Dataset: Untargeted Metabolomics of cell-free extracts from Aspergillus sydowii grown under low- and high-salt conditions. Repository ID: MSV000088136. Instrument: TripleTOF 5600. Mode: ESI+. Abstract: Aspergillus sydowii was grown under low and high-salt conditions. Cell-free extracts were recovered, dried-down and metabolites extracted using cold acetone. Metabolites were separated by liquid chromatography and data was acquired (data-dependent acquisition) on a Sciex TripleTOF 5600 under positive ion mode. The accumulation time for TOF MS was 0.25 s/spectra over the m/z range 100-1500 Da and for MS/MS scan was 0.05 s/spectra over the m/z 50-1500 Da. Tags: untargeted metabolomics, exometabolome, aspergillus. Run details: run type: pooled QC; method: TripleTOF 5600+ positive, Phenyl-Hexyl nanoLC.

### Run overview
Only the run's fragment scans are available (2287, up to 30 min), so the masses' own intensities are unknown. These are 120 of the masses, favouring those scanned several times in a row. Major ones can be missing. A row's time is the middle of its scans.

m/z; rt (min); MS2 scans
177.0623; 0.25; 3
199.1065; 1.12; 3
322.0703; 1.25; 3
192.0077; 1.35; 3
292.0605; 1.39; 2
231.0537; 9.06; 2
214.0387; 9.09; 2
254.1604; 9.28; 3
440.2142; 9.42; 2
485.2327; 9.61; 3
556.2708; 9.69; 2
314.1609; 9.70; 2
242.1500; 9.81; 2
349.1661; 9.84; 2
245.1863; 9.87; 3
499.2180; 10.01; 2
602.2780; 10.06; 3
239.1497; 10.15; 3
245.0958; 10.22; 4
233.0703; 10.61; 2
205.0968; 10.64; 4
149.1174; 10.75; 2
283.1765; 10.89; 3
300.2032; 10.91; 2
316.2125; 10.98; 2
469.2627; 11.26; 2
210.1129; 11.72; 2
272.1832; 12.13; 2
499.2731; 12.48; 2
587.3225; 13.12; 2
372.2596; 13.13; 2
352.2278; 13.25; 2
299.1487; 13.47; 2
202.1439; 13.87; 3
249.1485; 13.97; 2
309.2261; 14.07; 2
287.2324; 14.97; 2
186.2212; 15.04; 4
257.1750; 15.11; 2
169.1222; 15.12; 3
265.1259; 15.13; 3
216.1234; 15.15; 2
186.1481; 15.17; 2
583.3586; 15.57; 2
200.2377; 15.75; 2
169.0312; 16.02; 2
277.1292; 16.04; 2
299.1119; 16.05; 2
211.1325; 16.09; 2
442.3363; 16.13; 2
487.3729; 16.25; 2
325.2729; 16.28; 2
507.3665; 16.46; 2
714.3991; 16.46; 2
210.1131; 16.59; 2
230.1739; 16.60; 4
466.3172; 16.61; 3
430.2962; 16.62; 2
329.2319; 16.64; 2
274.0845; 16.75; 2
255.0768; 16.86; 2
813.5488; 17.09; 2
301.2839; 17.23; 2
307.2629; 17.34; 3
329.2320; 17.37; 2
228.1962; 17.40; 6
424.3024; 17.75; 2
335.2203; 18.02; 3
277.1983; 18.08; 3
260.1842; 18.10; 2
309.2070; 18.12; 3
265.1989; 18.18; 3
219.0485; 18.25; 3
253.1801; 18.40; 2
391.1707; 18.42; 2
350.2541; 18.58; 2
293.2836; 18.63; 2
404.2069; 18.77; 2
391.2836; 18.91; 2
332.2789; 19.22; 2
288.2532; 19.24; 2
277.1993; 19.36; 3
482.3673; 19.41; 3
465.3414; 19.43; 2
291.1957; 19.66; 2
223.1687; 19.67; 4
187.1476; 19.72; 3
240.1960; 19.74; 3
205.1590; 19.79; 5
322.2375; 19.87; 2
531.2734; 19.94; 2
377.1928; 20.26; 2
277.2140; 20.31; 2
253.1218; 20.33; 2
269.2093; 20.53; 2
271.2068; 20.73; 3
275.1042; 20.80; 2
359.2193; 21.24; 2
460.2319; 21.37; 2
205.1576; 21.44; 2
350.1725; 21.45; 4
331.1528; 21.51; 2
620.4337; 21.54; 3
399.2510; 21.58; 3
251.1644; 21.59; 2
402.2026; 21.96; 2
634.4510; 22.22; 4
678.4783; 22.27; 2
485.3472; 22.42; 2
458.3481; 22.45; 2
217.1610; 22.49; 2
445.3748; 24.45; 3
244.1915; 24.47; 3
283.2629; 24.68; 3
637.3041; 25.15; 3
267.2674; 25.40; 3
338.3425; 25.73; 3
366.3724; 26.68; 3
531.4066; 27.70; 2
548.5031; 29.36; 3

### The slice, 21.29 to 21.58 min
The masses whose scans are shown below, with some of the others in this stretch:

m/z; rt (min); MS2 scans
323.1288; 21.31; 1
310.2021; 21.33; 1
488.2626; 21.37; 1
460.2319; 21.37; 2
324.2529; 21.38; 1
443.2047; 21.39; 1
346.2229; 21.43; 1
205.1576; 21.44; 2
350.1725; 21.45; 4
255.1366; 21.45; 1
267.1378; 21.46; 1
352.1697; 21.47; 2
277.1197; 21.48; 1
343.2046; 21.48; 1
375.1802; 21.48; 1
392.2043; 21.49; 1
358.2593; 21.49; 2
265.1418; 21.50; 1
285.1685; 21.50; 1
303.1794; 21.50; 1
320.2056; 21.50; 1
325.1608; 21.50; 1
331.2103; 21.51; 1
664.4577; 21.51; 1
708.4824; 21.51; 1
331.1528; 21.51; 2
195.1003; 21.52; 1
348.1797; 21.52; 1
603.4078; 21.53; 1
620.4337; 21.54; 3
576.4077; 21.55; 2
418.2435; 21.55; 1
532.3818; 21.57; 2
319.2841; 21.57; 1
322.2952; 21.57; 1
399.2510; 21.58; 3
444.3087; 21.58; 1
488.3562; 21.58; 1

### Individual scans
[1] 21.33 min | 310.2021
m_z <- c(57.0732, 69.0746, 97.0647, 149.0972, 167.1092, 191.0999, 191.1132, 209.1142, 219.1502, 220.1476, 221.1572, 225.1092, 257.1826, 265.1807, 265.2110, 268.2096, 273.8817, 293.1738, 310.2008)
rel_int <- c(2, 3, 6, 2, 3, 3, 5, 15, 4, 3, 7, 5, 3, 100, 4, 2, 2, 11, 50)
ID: The ion is C17H28NO4+. A better scan would help confirm this.
Annotated peaks:
  310.2008 = precursor
  293.1738 = C17H25O4+ (loss of NH3)
  265.1807 = C16H25O3+ (loss of CH3NO)
  97.0647 = C6H9O+

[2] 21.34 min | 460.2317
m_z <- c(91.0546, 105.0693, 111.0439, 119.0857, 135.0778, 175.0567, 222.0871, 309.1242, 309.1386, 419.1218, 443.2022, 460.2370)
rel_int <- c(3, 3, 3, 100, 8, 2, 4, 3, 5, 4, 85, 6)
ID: Formula candidates: C20H34N3O9+ 0.23.

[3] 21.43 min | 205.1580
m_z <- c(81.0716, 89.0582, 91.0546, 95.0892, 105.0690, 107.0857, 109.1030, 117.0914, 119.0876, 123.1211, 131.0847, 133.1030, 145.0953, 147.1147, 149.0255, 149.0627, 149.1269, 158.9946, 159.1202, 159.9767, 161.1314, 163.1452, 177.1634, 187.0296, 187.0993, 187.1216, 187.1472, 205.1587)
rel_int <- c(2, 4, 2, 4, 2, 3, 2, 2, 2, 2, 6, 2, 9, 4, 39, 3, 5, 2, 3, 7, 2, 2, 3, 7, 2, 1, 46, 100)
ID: The ion is C14H21O+. A better scan would help confirm this.

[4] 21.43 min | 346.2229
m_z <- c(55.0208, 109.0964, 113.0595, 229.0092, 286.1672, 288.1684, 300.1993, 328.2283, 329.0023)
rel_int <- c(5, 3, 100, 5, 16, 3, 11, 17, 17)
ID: Formula candidates: C17H32NO6+ 0.32.

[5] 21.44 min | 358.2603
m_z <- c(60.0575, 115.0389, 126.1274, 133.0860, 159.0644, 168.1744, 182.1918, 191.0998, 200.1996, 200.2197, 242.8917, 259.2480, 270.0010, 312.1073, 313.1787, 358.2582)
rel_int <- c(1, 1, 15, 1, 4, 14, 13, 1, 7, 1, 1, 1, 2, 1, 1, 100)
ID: By mass alone: 168.1744 C11H22N+, 126.1274 C8H16N+.

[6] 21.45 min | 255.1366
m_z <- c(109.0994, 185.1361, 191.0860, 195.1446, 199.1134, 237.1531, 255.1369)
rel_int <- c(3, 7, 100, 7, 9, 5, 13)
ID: Ion formula probably C17H19O2+.
Annotated peaks:
  255.1369 = precursor
  199.1134 = C14H15O+ (loss of C3H4O)
  191.0860 = C15H11+
Chance of each structure for C17H18O2 [M+H]+:
  9,9-bis(methoxymethyl)fluorene, COCC1(COC)c2ccccc2-c2ccccc21: 0.41
  not listed: 0.59

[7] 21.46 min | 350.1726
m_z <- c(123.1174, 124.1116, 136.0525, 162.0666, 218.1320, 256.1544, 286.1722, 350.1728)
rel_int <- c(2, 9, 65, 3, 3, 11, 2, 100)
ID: Formula candidates: C15H29NO6P+ 0.08.

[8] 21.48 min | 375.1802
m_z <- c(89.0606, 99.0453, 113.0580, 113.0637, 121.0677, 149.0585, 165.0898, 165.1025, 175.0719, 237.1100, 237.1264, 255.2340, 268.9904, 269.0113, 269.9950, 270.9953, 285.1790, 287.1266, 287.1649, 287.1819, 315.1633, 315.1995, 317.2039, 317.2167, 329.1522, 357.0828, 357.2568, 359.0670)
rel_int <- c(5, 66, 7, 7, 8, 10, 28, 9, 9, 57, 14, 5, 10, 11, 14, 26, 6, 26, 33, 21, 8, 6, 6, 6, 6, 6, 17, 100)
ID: Ion formula probably C21H27O6+.

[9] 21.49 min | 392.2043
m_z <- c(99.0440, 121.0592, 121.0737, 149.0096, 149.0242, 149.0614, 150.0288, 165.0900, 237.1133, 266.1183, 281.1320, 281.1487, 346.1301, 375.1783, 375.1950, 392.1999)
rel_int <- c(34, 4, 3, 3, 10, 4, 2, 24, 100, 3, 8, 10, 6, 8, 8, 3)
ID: Ion C21H30NO6+, likely [M+NH4]+ of C21H26O6; structure open.
Annotated peaks:
  375.1783 = C21H27O6+ (loss of NH3)
  237.1133 = C13H17O4+
  165.0900 = C10H13O2+
  149.0242 = C8H5O3+
  99.0440 = C5H7O2+
Chance of each structure for C21H26O6 [M+NH4]+:
  O=C(CCOCCOc1ccccc1)OCCOCCOc1ccccc1 (in silico): 0.15
  not listed: 0.85

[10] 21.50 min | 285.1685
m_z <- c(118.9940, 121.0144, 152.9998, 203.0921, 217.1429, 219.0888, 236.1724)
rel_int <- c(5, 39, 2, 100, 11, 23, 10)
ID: Formula candidates: C15H25O5+ 0.50.

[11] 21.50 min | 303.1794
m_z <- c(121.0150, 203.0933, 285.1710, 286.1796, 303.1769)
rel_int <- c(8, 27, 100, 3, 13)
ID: Best formula C15H26O6 as [M+H]+; not identified further.
Annotated peaks:
  285.1710 = C15H25O5+ (loss of H2O)
  203.0933 = C9H15O5+
  121.0150 = C3H5O5+

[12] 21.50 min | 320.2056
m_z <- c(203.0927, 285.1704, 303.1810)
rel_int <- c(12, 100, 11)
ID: Comes out with scan 11, and together they fit one molecule, C15H26O6, as [M+H]+ there and [M+NH4]+ here. Without that clue: Losses from the precursor: NH3 to 303.1810, H2O + NH3 to 285.1704. Formula candidates: C15H30NO6+ 0.83; C19H30NOS+ 0.14. Assuming C15H30NO6+: peaks explained: 303.1810 C15H27O6+, 285.1704 C15H25O5+, 203.0927 C9H15O5+.

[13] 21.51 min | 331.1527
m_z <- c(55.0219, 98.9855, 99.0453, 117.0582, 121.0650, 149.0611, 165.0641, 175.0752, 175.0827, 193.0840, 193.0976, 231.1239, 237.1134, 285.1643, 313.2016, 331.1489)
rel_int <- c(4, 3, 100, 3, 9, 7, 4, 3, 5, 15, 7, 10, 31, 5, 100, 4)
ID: The ion is C19H23O5+. Another ion of the same compound would help confirm this.
Annotated peaks:
  237.1134 = C13H17O4+ (loss of C6H6O)
  231.1239 = C11H19O5+
  149.0611 = C9H9O2+
  121.0650 = C8H9O+
  99.0453 = C5H7O2+

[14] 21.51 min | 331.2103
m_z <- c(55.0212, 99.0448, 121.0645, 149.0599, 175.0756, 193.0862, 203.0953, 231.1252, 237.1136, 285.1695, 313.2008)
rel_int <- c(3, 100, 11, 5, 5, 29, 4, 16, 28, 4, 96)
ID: Losses from the precursor: H2O to 313.2008. Formula candidates: C18H27N4O2+ 0.45.

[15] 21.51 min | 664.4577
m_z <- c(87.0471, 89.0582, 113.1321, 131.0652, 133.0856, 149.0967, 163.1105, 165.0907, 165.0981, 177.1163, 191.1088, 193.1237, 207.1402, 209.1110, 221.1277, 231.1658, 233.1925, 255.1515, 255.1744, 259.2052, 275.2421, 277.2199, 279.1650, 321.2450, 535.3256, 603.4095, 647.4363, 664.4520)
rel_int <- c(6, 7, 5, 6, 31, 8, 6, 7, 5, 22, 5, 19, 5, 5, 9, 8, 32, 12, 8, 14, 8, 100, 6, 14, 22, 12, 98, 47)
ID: The ion is C34H66NO11+. Class: Benzene and substituted derivatives.
Annotated peaks:
  647.4363 = C34H63O11+ (loss of NH3)
  603.4095 = C32H59O10+ (loss of C2H7NO)
  321.2450 = C20H33O3+
  277.2199 = C18H29O2+
  259.2052 = C18H27O+
  255.1744 = C18H23O+
  233.1925 = C16H25O+
  207.1402 = C13H19O2+
  193.1237 = C12H17O2+
  191.1088 = C12H15O2+
  165.0907 = C10H13O2+
  149.0967 = C10H13O+
  133.0856 = C6H13O3+
  113.1321 = C8H17+

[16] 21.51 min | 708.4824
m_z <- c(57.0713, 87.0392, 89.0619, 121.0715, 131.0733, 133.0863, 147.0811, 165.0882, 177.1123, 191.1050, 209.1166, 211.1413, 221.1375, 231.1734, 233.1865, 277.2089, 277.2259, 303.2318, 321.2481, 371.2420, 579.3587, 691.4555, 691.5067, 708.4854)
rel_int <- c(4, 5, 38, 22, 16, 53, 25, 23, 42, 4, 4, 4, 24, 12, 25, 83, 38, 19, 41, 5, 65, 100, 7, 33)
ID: Ion formula probably C36H70NO12+. A better scan would help confirm this.
Annotated peaks:
  708.4854 = precursor
  303.2318 = C20H31O2+
  231.1734 = C16H23O+
  221.1375 = C10H21O5+
  177.1123 = C8H17O4+
  147.0811 = C10H11O+
  133.0863 = C6H13O3+
  57.0713 = C4H9+

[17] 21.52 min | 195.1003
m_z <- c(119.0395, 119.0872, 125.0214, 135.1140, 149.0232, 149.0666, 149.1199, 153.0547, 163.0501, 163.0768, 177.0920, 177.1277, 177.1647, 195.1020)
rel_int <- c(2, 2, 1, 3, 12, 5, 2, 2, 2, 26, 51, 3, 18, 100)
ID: Ion formula probably C11H15O3+.
Annotated peaks:
  195.1020 = precursor
  177.0920 = C11H13O2+ (loss of H2O)
  163.0768 = C10H11O2+ (loss of CH4O)
  153.0547 = C8H9O3+ (loss of C3H6)

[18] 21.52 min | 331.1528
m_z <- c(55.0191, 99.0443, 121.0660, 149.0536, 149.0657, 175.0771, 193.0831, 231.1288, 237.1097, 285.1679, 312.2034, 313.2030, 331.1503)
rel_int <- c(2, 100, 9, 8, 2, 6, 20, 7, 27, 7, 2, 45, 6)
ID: The ion is C19H23O5+. Another ion of the same compound would help confirm this.
Annotated peaks:
  175.0771 = C11H11O2+
  121.0660 = C8H9O+
  99.0443 = C5H7O2+

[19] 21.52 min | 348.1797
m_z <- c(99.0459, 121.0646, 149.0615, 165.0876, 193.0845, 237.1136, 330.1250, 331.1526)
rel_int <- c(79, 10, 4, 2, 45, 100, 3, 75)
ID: Ion C19H26NO5+, likely [M+NH4]+ of C19H22O5; structure open.
Annotated peaks:
  331.1526 = C19H23O5+ (loss of NH3)
  237.1136 = C13H17O4+
  121.0646 = C8H9O+
  99.0459 = C5H7O2+
Chance of each structure for C19H22O5 [M+NH4]+:
  O=C(CCOCCOc1ccccc1)OCCOc1ccccc1 (in silico): 0.19
  not listed: 0.81

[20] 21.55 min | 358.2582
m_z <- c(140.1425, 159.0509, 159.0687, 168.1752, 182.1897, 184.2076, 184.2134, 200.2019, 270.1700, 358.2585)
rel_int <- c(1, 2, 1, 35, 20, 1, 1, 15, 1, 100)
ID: Formula candidates: C19H36NO5+ 0.69. If right, neutral C19H35NO5, [M+H]+. Assuming C19H36NO5+: peaks explained: 200.2019 C12H26NO+, 182.1897 C12H24N+, 168.1752 C11H22N+.

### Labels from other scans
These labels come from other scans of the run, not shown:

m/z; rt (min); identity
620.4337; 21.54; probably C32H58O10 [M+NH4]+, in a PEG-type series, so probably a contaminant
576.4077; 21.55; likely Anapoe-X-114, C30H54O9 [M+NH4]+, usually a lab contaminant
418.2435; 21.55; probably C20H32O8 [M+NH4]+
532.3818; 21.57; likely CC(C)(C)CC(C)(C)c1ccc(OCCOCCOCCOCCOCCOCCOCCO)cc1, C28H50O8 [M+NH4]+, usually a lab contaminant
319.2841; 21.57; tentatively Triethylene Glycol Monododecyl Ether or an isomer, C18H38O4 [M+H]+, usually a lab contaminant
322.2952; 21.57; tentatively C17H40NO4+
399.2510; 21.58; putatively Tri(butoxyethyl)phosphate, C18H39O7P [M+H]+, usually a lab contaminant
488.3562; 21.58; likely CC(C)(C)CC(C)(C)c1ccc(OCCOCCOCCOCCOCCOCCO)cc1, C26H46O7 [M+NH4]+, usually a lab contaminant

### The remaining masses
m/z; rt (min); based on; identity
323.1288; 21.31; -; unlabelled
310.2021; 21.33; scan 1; probably C17H28NO4+
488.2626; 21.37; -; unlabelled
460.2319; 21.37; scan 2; unlabelled
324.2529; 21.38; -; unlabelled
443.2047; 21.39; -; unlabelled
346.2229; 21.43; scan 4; unlabelled
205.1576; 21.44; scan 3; probably C14H21O+
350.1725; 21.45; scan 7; unlabelled
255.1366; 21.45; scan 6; tentatively C17H19O2+
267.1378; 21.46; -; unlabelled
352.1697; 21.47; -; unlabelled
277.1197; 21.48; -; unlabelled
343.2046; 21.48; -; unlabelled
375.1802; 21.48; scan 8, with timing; probably [M+H]+ of the molecule that gives 392.2043 (C21H26O6)
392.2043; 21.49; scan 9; probably C21H26O6 [M+NH4]+
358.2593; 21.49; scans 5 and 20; unlabelled
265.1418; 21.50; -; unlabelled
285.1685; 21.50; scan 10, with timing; probably [M+H-H2O]+ of the molecule that gives 303.1794 (C15H26O6)
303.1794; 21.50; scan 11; probably C15H26O6 [M+H]+
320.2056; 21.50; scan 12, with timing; probably [M+NH4]+ of the molecule that gives 303.1794 (C15H26O6)
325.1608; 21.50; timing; probably [M+Na]+ of the molecule that gives 303.1794 (C15H26O6)
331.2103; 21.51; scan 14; unlabelled
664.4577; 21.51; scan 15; C34H66NO11+, in a PEG-type series, so probably a contaminant
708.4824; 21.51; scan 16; tentatively C36H70NO12+, in a PEG-type series, so probably a contaminant
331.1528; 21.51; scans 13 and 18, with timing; probably [M+H]+ of the molecule that gives 348.1797 (C19H22O5)
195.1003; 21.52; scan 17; tentatively C11H15O3+
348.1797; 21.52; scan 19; probably C19H22O5 [M+NH4]+
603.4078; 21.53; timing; probably [M+H]+ of the molecule that gives 620.4337 (C32H58O10), in a PEG-type series, so probably a contaminant
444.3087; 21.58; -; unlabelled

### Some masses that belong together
- At 21.49 min, 2 masses probably come from one molecule, C21H26O6: 392.2043 [M+NH4]+ and 375.1802 [M+H]+.
- At 21.50 min, 4 masses probably come from one molecule, C15H26O6: 303.1794 [M+H]+, 325.1608 [M+Na]+, 320.2056 [M+NH4]+ and 285.1685 [M+H-H2O]+.
- At 21.52 min, 2 masses probably come from one molecule, C19H22O5: 348.1797 [M+NH4]+ and 331.1528 [M+H]+.
- At 21.54 min, 2 masses probably come from one molecule, C32H58O10, in a PEG-type series, so probably a contaminant: 620.4337 [M+NH4]+ and 603.4078 [M+H]+.